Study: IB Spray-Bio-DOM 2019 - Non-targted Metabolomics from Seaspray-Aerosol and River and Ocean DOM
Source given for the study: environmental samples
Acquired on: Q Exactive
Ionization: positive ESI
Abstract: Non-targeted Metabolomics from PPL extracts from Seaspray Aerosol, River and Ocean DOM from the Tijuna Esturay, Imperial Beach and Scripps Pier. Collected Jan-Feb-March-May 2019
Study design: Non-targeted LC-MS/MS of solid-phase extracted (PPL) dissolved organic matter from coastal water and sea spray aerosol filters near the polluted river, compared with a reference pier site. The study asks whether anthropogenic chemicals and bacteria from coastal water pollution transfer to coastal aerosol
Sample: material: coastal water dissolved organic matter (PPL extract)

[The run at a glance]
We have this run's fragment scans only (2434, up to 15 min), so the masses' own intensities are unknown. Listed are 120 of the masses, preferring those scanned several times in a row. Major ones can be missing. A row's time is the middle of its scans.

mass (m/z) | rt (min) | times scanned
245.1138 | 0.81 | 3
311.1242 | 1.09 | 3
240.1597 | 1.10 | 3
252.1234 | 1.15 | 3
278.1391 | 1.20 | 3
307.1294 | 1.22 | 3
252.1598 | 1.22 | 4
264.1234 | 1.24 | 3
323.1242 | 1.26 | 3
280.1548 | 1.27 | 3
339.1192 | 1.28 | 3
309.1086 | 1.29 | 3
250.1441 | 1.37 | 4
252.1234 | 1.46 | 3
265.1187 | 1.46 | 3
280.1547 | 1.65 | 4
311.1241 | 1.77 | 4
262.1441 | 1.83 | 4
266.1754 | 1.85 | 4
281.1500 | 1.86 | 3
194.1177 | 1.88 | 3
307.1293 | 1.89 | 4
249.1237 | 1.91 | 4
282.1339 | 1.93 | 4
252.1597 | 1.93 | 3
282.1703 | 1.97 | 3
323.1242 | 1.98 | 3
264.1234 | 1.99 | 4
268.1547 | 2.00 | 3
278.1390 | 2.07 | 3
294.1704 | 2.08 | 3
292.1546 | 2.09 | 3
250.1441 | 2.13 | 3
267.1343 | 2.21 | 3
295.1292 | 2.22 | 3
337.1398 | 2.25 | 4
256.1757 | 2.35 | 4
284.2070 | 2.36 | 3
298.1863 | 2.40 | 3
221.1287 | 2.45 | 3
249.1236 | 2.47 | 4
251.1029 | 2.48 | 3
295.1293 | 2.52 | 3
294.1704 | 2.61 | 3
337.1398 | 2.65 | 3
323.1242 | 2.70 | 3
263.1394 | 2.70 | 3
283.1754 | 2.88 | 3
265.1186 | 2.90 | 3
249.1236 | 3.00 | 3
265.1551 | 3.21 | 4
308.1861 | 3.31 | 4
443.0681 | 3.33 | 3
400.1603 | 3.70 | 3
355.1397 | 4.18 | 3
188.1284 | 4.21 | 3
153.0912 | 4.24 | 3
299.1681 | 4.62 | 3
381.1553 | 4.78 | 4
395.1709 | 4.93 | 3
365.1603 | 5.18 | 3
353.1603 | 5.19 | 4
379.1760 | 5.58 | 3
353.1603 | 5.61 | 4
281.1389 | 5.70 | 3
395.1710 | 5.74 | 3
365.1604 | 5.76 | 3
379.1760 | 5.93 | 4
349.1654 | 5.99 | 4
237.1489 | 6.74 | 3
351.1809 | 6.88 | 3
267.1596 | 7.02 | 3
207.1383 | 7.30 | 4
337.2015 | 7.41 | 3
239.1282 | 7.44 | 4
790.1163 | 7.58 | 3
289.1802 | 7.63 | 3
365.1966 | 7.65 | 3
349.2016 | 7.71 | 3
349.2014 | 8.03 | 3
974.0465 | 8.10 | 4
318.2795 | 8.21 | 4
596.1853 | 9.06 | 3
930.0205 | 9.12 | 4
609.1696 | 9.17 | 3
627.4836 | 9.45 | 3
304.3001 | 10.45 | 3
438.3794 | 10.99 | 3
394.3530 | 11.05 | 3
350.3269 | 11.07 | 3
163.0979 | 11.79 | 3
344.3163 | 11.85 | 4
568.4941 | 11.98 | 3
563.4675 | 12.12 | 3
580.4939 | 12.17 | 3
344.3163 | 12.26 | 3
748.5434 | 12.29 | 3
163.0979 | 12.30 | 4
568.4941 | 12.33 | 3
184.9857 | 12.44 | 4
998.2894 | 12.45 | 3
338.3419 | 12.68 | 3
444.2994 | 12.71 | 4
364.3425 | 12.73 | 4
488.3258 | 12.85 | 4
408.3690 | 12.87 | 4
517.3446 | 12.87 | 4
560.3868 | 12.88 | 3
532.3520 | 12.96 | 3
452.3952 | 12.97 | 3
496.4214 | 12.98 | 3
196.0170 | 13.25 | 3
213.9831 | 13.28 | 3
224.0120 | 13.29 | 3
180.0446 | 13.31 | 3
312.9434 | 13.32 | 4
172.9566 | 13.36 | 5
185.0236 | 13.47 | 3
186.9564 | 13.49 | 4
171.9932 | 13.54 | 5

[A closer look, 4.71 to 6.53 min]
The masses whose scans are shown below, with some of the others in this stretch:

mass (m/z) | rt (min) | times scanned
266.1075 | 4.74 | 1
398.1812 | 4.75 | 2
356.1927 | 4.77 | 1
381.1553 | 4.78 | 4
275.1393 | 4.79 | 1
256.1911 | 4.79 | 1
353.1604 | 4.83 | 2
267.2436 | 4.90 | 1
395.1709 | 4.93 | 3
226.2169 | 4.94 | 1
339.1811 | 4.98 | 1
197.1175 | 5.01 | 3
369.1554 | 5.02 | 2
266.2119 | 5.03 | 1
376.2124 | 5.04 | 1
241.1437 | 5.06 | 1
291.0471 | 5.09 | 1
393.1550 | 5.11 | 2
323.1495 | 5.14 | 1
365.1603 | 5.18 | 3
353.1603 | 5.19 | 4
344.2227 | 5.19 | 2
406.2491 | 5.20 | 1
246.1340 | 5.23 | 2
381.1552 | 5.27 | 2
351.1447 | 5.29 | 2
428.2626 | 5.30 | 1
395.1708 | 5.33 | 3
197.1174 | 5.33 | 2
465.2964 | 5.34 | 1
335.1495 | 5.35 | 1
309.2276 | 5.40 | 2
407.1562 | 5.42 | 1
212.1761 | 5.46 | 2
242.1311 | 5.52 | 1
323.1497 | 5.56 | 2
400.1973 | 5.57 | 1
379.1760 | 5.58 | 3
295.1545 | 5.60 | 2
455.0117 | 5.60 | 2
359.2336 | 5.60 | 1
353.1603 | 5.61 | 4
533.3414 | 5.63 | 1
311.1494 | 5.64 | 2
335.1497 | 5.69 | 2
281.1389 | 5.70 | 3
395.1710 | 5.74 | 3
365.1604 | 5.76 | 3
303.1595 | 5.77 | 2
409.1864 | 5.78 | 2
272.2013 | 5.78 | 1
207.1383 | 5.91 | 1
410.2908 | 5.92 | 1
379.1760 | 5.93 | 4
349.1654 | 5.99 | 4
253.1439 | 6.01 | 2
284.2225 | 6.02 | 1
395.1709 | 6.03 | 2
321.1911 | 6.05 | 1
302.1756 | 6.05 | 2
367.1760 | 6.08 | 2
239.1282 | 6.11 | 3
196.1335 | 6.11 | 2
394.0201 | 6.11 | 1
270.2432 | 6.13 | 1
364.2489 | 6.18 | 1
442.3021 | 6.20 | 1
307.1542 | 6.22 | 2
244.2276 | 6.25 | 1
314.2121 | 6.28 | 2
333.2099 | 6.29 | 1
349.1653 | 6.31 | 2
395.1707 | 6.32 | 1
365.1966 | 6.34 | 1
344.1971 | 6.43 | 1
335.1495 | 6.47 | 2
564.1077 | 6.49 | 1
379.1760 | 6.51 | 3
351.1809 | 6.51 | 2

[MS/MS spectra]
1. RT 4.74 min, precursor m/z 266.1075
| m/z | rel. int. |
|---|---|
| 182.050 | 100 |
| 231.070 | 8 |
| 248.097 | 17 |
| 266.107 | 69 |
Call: Likely CSc1nc(NCC=C(C)CO)c2[nH]cnc2n1 (C11H15N5OS, [M+H]+). Confidence 0.80. Class: Imidazopyrimidines.
Possible structures for C11H15N5OS [M+H]+ (probability):
  0.80 CSc1nc(NCC=C(C)CO)c2[nH]cnc2n1
  0.20 not listed
Peak assignments:
  266.107 = C11H16N5OS+ (precursor)
  248.097 = C11H14N5S+ (loss of H2O)
  231.070 = C11H11N4S+ (loss of H2O + NH3)
  182.050 = C6H8N5S+ (loss of C5H8O)

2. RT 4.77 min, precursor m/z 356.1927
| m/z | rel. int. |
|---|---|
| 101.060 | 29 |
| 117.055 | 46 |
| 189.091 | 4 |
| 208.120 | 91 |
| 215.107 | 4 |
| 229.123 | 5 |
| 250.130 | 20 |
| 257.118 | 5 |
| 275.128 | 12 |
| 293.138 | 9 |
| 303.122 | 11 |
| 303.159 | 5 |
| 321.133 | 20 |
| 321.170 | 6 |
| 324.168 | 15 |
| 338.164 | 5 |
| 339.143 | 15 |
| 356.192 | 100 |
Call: Best ion formula, uncertain: C14H30NO9+. This scan alone may not settle the call.

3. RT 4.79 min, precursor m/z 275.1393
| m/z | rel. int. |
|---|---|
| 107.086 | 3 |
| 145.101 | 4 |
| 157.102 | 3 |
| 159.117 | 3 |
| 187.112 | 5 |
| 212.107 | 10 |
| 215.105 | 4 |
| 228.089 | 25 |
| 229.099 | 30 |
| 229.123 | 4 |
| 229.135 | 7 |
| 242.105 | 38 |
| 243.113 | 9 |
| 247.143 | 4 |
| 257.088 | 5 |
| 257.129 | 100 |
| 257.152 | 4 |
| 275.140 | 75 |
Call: Likely formula C15H18N2O3 ([M+H]+, ion C15H19N2O3+). Confidence 0.71.
Peak assignments:
  275.140 = C15H19N2O3+ (precursor)
  257.129 = C15H17N2O2+ (loss of H2O)
  243.113 = C14H15N2O2+ (loss of CH4O)
  242.105 = C14H14N2O2+•
  229.135 = C14H17N2O+ (loss of CH2O2)
  228.089 = C13H12N2O2+•
  212.107 = C14H14NO+ (loss of CH5NO2)
  187.112 = C13H15O+ (loss of C2H4N2O2)

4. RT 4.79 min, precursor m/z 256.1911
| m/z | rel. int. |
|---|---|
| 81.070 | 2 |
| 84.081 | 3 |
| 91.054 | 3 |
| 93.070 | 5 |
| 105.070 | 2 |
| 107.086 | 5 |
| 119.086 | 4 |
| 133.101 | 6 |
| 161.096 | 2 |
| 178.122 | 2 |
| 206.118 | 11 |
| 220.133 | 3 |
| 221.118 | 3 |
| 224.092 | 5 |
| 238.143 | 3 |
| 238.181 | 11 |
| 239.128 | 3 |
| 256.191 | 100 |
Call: Best ion formula, uncertain: C14H26NO3+. Confidence 0.82.
Peak assignments:
  256.191 = C14H26NO3+ (precursor)
  238.181 = C14H24NO2+ (loss of H2O)
  178.122 = C11H16NO+
  161.096 = C11H13O+
  133.101 = C10H13+
  119.086 = C9H11+
  107.086 = C8H11+
  105.070 = C8H9+
  93.070 = C7H9+
  91.054 = C7H7+
  84.081 = C5H10N+
  81.070 = C6H9+

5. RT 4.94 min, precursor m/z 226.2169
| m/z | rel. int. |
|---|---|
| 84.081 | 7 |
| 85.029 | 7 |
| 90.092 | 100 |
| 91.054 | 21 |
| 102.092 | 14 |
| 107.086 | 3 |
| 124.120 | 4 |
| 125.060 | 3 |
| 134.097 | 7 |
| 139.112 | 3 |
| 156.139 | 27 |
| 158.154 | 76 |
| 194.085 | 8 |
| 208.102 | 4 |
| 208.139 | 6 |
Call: Mass differences fit C5H8 to 158.154. Tentative formulas, best first: C14H28NO+, score 0.82. If C14H28NO+: fragment formulas: 158.154 C9H20NO+, 156.139 C9H18NO+, 102.092 C5H12NO+, 91.054 C7H7+, 90.092 C4H12NO+, 84.081 C5H10N+.

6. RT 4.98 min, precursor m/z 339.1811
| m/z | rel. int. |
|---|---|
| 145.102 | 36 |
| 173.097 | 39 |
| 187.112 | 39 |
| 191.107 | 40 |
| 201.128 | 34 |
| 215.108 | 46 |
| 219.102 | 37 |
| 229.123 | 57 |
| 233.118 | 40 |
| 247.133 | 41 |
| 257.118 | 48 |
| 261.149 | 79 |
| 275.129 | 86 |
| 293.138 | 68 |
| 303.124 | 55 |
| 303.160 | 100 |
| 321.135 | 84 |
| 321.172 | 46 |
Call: Likely formula C18H26O6 ([M+H]+, ion C18H27O6+). Confidence 0.74.
Peak assignments:
  303.160 = C18H23O4+ (loss of 2 H2O)
  293.138 = C16H21O5+ (loss of C2H6O)
  275.129 = C16H19O4+
  261.149 = C16H21O3+ (loss of C2H6O3)
  257.118 = C16H17O3+
  247.133 = C15H19O3+ (loss of C3H8O3)
  233.118 = C14H17O3+
  229.123 = C15H17O2+
  219.102 = C13H15O3+
  201.128 = C14H17O+
  191.107 = C12H15O2+
  187.112 = C13H15O+
  173.097 = C12H13O+
  145.102 = C11H13+

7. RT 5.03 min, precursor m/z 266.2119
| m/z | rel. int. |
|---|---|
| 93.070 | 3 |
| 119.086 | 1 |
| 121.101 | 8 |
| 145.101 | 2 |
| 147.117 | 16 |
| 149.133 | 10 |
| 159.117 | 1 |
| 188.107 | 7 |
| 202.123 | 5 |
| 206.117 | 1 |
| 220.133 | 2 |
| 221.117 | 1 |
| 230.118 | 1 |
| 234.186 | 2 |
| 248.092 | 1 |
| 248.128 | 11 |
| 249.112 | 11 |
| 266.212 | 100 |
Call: Best ion formula, uncertain: C16H28NO2+. Confidence 0.65.
Peak assignments:
  266.212 = C16H28NO2+ (precursor)
  234.186 = C15H24NO+ (loss of CH4O)
  149.133 = C11H17+
  147.117 = C11H15+
  145.101 = C11H13+
  121.101 = C9H13+
  119.086 = C9H11+
  93.070 = C7H9+

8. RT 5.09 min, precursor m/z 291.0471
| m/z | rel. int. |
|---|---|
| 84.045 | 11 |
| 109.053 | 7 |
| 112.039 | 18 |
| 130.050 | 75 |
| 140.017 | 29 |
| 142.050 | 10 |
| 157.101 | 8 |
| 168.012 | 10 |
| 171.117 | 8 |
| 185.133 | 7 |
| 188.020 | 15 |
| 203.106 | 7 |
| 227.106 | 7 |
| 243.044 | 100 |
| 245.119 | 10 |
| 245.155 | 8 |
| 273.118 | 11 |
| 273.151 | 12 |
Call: Best ion formula, uncertain: C10H15N2O4S2+. This scan alone may not settle the call. Confidence 0.86.
Peak assignments:
  243.044 = C9H11N2O4S+ (loss of CH4S)
  188.020 = C7H10NOS2+
  168.012 = C7H6NO2S+
  142.050 = C6H8NO3+
  140.017 = C6H6NOS+
  130.050 = C5H8NO3+
  112.039 = C5H6NO2+
  84.045 = C4H6NO+

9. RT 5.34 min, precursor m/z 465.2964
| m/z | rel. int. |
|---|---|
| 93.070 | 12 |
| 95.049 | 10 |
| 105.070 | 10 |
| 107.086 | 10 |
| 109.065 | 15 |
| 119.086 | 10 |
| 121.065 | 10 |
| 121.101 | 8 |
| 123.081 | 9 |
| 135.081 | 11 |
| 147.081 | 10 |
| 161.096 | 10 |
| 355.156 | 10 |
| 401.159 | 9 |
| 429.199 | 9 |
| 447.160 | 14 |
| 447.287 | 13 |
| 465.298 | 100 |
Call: Best ion formula, uncertain: C25H41N2O6+. Confidence 0.81.
Peak assignments:
  465.298 = C25H41N2O6+ (precursor)
  447.287 = C25H39N2O5+ (loss of H2O)
  161.096 = C11H13O+
  147.081 = C10H11O+
  135.081 = C9H11O+
  123.081 = C8H11O+
  121.101 = C9H13+
  121.065 = C8H9O+
  119.086 = C9H11+
  109.065 = C7H9O+
  107.086 = C8H11+
  105.070 = C8H9+
  95.049 = C6H7O+
  93.070 = C7H9+

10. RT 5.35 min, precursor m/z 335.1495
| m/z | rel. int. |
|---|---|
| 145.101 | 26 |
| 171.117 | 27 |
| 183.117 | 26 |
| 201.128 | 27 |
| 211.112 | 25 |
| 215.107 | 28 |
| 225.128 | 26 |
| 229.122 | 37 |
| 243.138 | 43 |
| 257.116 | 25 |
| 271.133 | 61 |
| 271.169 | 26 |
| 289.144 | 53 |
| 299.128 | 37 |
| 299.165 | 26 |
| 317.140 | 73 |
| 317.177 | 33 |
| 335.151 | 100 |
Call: Likely formula C18H22O6 ([M+H]+, ion C18H23O6+). Confidence 0.75.
Peak assignments:
  335.151 = C18H23O6+ (precursor)
  299.128 = C18H19O4+ (loss of 2 H2O)
  289.144 = C17H21O4+ (loss of CH2O2)
  271.133 = C17H19O3+ (loss of CH2O2 + H2O)
  243.138 = C16H19O2+ (loss of C2H4O4)
  229.122 = C15H17O2+
  225.128 = C16H17O+
  215.107 = C14H15O2+
  211.112 = C15H15O+
  201.128 = C14H17O+
  183.117 = C14H15+
  171.117 = C13H15+
  145.101 = C11H13+

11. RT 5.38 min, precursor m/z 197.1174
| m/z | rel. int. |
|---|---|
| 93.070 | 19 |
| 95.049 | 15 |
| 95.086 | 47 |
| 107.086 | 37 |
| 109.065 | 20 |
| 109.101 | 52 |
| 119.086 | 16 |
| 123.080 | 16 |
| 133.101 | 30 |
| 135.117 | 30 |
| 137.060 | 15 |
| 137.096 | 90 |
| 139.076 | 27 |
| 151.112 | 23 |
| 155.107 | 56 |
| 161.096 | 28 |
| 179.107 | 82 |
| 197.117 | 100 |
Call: [M+H]+ of C11H16O3; best candidate, uncertain: Loliolide, CC1(C)CC(O)CC2(C)OC(=O)C=C12. Confidence 0.54.
Possible structures for C11H16O3 [M+H]+ (probability):
  0.54 Loliolide, CC1(C)CC(O)CC2(C)OC(=O)C=C12
  0.03 2-acetyl-4,4,6-trimethylcyclohexane-1,3-dione, CC(=O)C1C(=O)C(C)CC(C)(C)C1=O
  0.43 not listed
Peak assignments:
  197.117 = C11H17O3+ (precursor)
  179.107 = C11H15O2+ (loss of H2O)
  161.096 = C11H13O+ (loss of 2 H2O)
  155.107 = C9H15O2+ (loss of C2H2O)
  151.112 = C10H15O+ (loss of CH2O2)
  139.076 = C8H11O2+ (loss of C3H6O)
  137.096 = C9H13O+ (loss of C2H4O2)
  137.060 = C8H9O2+ (loss of C3H8O)
  135.117 = C10H15+ (loss of CH2O3)
  133.101 = C10H13+ (loss of CH2O2 + H2O)
  123.080 = C8H11O+ (loss of C3H6O2)
  119.086 = C9H11+ (loss of C2H6O3)
  109.101 = C8H13+ (loss of C3H4O3)
  109.065 = C7H9O+ (loss of C4H8O2)
  107.086 = C8H11+ (loss of C3H6O3)
  95.086 = C7H11+
  95.049 = C6H7O+
  93.070 = C7H9+

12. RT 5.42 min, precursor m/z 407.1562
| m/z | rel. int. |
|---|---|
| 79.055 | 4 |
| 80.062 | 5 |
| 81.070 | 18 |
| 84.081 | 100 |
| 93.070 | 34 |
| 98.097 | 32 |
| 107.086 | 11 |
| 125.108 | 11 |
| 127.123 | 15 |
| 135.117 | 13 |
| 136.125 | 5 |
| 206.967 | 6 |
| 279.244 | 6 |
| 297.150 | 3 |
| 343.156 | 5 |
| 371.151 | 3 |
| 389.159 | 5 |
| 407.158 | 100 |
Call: Fragments with one fitting formula: 135.117 C10H15+, 127.123 C7H15N2+, 125.108 C7H13N2+, 107.086 C8H11+, 98.097 C6H12N+, 93.070 C7H9+, 84.081 C5H10N+, 81.070 C6H9+. Often a marker: 84.081 (lysine or pipecolate immonium); isomers are possible. Tentative formulas, best first: C18H23N4O7+, score 0.28.

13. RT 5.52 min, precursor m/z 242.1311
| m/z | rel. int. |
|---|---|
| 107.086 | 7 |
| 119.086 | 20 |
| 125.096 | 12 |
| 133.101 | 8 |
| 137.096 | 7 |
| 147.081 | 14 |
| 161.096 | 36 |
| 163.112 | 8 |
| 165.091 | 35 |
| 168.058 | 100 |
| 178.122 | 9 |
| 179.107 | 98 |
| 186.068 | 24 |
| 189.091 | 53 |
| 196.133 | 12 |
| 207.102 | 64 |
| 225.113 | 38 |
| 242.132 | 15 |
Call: Likely threo-Dihydrobupropion, CC(NC(C)(C)C)C(O)c1cccc(Cl)c1 or a close isomer (C13H20ClNO, [M+H]+). Confidence 0.88.
Possible structures for C13H20ClNO [M+H]+ (probability):
  0.47 threo-Dihydrobupropion, CC(NC(C)(C)C)C(O)c1cccc(Cl)c1
  0.05 2-(tert-butylamino)-1-(4-chlorophenyl)propan-1-ol, CC(NC(C)(C)C)C(O)c1ccc(Cl)cc1
  0.48 not listed
Peak assignments:
  242.132 = C13H21ClNO+ (precursor)
  186.068 = C9H13ClNO+ (loss of C4H8)
  178.122 = C11H16NO+ (loss of C2H5Cl)
  168.058 = C9H11ClN+ (loss of C4H10O)
  163.112 = C11H15O+ (loss of C2H6ClN)
  137.096 = C9H13O+
  133.101 = C10H13+
  125.096 = C8H13O+
  119.086 = C9H11+
  107.086 = C8H11+

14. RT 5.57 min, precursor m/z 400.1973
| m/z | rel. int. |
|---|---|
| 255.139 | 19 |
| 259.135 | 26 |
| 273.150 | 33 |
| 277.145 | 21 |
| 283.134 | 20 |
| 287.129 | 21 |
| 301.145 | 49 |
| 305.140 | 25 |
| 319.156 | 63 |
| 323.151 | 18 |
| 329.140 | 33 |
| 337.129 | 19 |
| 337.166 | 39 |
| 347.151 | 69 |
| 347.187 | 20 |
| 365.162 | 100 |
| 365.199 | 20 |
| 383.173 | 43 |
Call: Likely formula C19H26O8 ([M+NH4]+, ion C19H30NO8+).

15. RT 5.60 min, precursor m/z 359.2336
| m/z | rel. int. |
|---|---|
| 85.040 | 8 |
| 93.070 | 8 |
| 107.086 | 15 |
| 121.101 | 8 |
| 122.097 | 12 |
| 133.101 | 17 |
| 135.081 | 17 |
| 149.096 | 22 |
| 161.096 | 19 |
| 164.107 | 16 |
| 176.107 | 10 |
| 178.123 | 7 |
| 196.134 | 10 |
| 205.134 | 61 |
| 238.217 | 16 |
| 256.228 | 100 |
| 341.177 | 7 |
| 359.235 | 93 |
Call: Likely formula C21H30N2O3 ([M+H]+, ion C21H31N2O3+). This scan alone may not settle the call. Confidence 0.77.
Peak assignments:
  359.235 = C21H31N2O3+ (precursor)
  238.217 = C15H28NO+
  205.134 = C12H17N2O+
  196.134 = C11H18NO2+
  178.123 = C11H16NO+
  176.107 = C11H14NO+
  164.107 = C10H14NO+
  161.096 = C11H13O+
  149.096 = C10H13O+
  135.081 = C9H11O+
  133.101 = C10H13+
  122.097 = C8H12N+
  121.101 = C9H13+
  107.086 = C8H11+
  93.070 = C7H9+
  85.040 = C3H5N2O+

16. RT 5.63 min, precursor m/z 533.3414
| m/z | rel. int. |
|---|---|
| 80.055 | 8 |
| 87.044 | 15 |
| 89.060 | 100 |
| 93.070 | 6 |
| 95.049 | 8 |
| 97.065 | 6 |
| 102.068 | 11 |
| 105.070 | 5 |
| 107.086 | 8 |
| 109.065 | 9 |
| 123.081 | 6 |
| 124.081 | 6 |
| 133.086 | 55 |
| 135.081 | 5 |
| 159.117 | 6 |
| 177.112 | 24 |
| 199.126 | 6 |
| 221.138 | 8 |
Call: Fragments with one fitting formula: 159.117 C12H15+, 135.081 C9H11O+, 133.086 C6H13O3+, 123.081 C8H11O+, 109.065 C7H9O+, 107.086 C8H11+, 105.070 C8H9+, 97.065 C6H9O+, 95.049 C6H7O+, 93.070 C7H9+, 89.060 C4H9O2+, 87.044 C4H7O2+. Often a marker: 133.086 (polyethylene glycol unit), 89.060 (polyethylene glycol unit); isomers are possible.

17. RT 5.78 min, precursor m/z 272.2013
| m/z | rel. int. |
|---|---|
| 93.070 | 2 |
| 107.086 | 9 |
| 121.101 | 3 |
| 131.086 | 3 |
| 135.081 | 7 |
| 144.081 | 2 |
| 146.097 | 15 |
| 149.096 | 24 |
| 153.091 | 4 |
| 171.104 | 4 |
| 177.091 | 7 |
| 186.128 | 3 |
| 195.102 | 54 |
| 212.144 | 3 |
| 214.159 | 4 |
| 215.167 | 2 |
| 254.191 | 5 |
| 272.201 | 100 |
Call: Likely formula C18H25NO ([M+H]+, ion C18H26NO+).

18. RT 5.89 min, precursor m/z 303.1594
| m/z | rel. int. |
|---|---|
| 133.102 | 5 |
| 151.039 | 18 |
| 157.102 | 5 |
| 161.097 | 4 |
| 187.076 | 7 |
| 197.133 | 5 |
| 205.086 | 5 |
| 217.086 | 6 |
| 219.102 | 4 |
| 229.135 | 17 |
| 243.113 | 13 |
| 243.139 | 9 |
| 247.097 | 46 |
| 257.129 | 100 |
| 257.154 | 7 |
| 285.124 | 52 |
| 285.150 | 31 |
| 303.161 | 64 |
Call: Ion formula C18H23O4+; adduct and structure open.

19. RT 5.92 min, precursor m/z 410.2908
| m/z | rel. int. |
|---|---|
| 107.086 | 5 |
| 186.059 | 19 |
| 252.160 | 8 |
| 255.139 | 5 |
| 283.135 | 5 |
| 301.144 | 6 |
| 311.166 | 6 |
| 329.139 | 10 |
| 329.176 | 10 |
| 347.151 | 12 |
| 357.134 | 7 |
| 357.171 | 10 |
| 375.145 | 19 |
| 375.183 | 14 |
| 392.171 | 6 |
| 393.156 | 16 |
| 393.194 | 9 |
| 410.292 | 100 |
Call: Fragments with one fitting formula: 107.086 C8H11+.

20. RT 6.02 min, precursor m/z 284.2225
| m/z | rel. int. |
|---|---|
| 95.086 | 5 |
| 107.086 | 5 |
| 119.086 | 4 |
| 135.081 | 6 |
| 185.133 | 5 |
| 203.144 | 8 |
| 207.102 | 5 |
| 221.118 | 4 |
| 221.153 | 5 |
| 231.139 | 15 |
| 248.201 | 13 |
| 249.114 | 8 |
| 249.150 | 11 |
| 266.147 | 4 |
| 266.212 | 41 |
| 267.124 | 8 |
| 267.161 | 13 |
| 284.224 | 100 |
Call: Likely formula C16H29NO3 ([M+H]+, ion C16H30NO3+). Confidence 0.80.
Peak assignments:
  284.224 = C16H30NO3+ (precursor)
  266.212 = C16H28NO2+ (loss of H2O)
  248.201 = C16H26NO+ (loss of 2 H2O)
  221.153 = C14H21O2+
  203.144 = C14H19O+
  185.133 = C14H17+
  135.081 = C9H11O+
  119.086 = C9H11+
  107.086 = C8H11+
  95.086 = C7H11+

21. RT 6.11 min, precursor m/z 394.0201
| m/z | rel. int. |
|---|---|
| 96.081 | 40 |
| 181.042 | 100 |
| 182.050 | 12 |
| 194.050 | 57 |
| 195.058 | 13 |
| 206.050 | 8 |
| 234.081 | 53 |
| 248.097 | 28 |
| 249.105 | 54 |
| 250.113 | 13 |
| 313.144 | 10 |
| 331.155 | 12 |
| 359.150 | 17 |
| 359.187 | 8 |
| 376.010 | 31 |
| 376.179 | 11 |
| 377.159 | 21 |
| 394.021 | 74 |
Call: Mass differences fit H2O to 376.010. Tentative formulas, best first: C18H18BrClNO2+, score 0.64. If right, neutral C18H17BrClNO2, [M+H]+. If C18H18BrClNO2+: assigned product ions: 376.010 C18H16BrClNO+, 249.105 C15H18ClO+, 195.058 C11H12ClO+, 181.042 C10H10ClO+, 96.081 C6H10N+.

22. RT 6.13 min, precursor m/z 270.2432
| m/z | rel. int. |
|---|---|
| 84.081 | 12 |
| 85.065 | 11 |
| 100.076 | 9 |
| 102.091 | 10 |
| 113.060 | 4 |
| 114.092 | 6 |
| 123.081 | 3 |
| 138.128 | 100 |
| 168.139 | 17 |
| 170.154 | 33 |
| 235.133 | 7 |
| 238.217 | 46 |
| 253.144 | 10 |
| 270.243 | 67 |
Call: Likely formula C16H31NO2 ([M+H]+, ion C16H32NO2+). Confidence 0.85.
Peak assignments:
  270.243 = C16H32NO2+ (precursor)
  238.217 = C15H28NO+ (loss of CH4O)
  170.154 = C10H20NO+
  168.139 = C10H18NO+
  138.128 = C9H16N+
  114.092 = C6H12NO+
  113.060 = C6H9O2+
  102.091 = C5H12NO+
  100.076 = C5H10NO+
  85.065 = C5H9O+
  84.081 = C5H10N+

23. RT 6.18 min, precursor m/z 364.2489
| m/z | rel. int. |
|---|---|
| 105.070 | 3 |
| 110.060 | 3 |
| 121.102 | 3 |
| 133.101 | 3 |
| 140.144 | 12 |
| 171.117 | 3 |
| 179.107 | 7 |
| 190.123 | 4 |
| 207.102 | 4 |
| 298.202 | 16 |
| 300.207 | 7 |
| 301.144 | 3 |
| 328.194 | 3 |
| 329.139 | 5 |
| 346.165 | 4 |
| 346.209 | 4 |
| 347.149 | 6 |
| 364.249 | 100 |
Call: Best ion formula, uncertain: C21H34NO4+. Confidence 0.72.
Peak assignments:
  364.249 = C21H34NO4+ (precursor)
  298.202 = C16H28NO4+ (loss of C5H6)
  207.102 = C12H15O3+
  190.123 = C12H16NO+
  179.107 = C11H15O2+
  171.117 = C13H15+
  140.144 = C9H18N+
  133.101 = C10H13+
  121.102 = C9H13+
  110.060 = C6H8NO+
  105.070 = C8H9+

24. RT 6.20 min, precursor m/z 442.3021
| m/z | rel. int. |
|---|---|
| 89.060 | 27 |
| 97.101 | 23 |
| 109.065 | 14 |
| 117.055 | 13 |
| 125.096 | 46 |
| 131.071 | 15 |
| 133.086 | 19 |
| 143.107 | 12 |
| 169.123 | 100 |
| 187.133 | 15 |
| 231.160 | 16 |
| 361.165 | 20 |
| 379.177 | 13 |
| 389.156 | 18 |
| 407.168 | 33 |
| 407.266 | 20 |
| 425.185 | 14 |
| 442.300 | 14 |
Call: Likely formula C20H40O9 ([M+NH4]+, ion C20H44NO9+). This scan alone may not settle the call. Confidence 0.89.
Peak assignments:
  442.300 = C20H44NO9+ (precursor)
  407.266 = C20H39O8+ (loss of H2O + NH3)
  231.160 = C12H23O4+
  187.133 = C10H19O3+
  169.123 = C10H17O2+
  143.107 = C8H15O2+
  133.086 = C6H13O3+
  131.071 = C6H11O3+
  125.096 = C8H13O+
  117.055 = C5H9O3+
  109.065 = C7H9O+
  97.101 = C7H13+
  89.060 = C4H9O2+

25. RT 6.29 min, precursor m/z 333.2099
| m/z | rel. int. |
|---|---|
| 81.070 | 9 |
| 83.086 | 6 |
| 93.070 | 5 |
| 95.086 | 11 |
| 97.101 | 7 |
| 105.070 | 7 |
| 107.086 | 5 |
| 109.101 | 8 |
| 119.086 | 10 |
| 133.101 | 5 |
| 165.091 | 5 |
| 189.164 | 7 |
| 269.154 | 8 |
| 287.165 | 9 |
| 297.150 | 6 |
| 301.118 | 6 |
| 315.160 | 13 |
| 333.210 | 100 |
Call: Best ion formula, uncertain: C16H30NO6+. The selected precursor is its M+1 isotope peak. Confidence 0.63.

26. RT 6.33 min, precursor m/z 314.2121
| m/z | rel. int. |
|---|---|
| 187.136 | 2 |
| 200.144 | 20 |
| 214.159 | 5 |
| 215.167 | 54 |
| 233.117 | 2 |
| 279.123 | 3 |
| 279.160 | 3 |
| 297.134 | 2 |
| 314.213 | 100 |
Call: Likely formula C20H27NO2 ([M+H]+, ion C20H28NO2+). Confidence 0.73.
Peak assignments:
  314.213 = C20H28NO2+ (precursor)
  215.167 = C15H21N+•
  214.159 = C15H20N+
  200.144 = C14H18N+

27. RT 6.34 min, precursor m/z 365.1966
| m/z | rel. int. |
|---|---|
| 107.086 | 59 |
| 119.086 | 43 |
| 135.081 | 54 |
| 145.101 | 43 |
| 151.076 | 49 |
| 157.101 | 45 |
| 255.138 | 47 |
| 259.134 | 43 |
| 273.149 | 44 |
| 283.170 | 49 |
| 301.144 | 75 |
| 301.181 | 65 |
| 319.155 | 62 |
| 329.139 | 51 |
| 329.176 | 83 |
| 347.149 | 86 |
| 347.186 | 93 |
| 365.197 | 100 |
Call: Likely formula C20H28O6 ([M+H]+, ion C20H29O6+). Confidence 0.86.
Peak assignments:
  365.197 = C20H29O6+ (precursor)
  347.186 = C20H27O5+ (loss of H2O)
  329.176 = C20H25O4+ (loss of 2 H2O)
  319.155 = C18H23O5+ (loss of C2H6O)
  301.181 = C19H25O3+ (loss of CH2O2 + H2O)
  301.144 = C18H21O4+
  283.170 = C19H23O2+
  273.149 = C17H21O3+ (loss of C3H8O3)
  259.134 = C16H19O3+
  255.138 = C17H19O2+
  157.101 = C12H13+
  151.076 = C9H11O2+
  145.101 = C11H13+
  135.081 = C9H11O+
  119.086 = C9H11+
  107.086 = C8H11+

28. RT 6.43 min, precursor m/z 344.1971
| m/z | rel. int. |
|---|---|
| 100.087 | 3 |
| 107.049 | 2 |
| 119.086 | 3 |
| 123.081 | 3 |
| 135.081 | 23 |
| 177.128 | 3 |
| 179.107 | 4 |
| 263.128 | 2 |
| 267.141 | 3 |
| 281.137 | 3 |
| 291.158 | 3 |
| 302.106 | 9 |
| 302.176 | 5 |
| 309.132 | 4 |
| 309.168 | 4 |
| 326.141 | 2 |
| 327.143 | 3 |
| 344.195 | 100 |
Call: Fragments with one fitting formula: 135.081 C9H11O+, 123.081 C8H11O+, 119.086 C9H11+, 107.049 C7H7O+, 100.087 C4H10N3+.

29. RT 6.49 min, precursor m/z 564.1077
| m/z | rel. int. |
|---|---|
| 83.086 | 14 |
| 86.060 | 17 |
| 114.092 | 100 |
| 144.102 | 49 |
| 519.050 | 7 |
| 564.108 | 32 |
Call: Fragments with one fitting formula: 144.102 C7H14NO2+, 114.092 C6H12NO+, 86.060 C4H8NO+, 83.086 C6H11+.

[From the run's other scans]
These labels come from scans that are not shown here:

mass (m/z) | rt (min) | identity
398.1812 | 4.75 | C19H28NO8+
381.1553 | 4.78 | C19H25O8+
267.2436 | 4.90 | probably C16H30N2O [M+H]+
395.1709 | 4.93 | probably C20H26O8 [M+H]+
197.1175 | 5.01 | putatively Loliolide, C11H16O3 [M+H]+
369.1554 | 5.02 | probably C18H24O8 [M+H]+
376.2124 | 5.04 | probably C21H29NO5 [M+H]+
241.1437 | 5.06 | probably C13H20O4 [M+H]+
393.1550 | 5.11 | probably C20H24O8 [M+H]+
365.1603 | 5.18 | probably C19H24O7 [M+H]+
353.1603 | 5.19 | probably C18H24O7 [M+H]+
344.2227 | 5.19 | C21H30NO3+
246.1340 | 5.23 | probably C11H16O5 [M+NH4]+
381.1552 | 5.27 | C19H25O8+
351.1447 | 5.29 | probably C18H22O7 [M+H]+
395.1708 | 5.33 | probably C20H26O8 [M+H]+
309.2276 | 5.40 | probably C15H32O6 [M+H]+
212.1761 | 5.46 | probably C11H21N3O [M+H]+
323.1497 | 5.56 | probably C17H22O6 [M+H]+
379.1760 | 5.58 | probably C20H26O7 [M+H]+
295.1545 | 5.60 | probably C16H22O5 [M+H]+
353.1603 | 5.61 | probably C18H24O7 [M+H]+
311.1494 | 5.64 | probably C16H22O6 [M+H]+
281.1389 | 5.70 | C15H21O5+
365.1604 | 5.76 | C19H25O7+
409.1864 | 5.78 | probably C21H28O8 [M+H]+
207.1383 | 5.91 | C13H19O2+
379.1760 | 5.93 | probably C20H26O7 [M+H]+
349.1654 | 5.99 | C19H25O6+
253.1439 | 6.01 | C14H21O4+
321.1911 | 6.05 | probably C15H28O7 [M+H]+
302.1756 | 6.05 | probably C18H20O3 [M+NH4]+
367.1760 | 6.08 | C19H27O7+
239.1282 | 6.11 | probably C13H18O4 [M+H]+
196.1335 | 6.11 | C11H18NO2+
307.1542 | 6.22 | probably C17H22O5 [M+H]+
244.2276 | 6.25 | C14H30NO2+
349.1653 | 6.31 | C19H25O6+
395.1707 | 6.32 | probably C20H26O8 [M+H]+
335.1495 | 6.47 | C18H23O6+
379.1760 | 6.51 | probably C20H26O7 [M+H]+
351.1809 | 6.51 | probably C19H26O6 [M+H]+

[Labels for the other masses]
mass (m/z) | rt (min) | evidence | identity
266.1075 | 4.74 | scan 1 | likely CSc1nc(NCC=C(C)CO)c2[nH]cnc2n1, C11H15N5OS [M+H]+
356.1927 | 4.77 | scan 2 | tentatively C14H30NO9+
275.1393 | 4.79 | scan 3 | probably C15H18N2O3 [M+H]+
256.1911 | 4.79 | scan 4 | tentatively C14H26NO3+
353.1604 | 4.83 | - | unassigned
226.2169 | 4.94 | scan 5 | unassigned
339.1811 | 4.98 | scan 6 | probably C18H26O6 [M+H]+
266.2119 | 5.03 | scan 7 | tentatively C16H28NO2+
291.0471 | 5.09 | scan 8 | tentatively C10H15N2O4S2+
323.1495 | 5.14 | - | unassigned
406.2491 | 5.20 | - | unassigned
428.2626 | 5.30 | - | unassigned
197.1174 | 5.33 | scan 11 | tentatively Loliolide, C11H16O3 [M+H]+
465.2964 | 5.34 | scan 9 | tentatively C25H41N2O6+
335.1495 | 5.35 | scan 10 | probably C18H22O6 [M+H]+
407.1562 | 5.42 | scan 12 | unassigned
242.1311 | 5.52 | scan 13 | likely threo-Dihydrobupropion or an isomer, C13H20ClNO [M+H]+
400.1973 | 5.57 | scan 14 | probably C19H26O8 [M+NH4]+
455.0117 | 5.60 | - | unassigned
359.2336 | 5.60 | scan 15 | probably C21H30N2O3 [M+H]+
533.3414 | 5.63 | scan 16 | unassigned
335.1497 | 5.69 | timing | probably [M+H-H2O]+ of the molecule that gives 353.1603 (C18H24O7)
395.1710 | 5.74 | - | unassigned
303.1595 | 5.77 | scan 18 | probably C18H23O4+
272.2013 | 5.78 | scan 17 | probably C18H25NO [M+H]+
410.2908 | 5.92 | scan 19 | unassigned
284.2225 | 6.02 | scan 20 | probably C16H29NO3 [M+H]+
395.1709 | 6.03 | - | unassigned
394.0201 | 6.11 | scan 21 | unassigned
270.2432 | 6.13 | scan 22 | probably C16H31NO2 [M+H]+
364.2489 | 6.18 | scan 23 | tentatively C21H34NO4+
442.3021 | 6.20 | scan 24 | probably C20H40O9 [M+NH4]+
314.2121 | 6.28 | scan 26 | probably C20H27NO2 [M+H]+
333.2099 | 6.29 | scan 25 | perhaps an isotope peak of C16H30NO6+
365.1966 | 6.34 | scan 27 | probably C20H28O6 [M+H]+
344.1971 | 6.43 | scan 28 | unassigned
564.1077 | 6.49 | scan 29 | unassigned

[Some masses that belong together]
- At 5.61 min, 2 masses probably come from one molecule, C18H24O7: 353.1603 [M+H]+ and 335.1497 [M+H-H2O]+.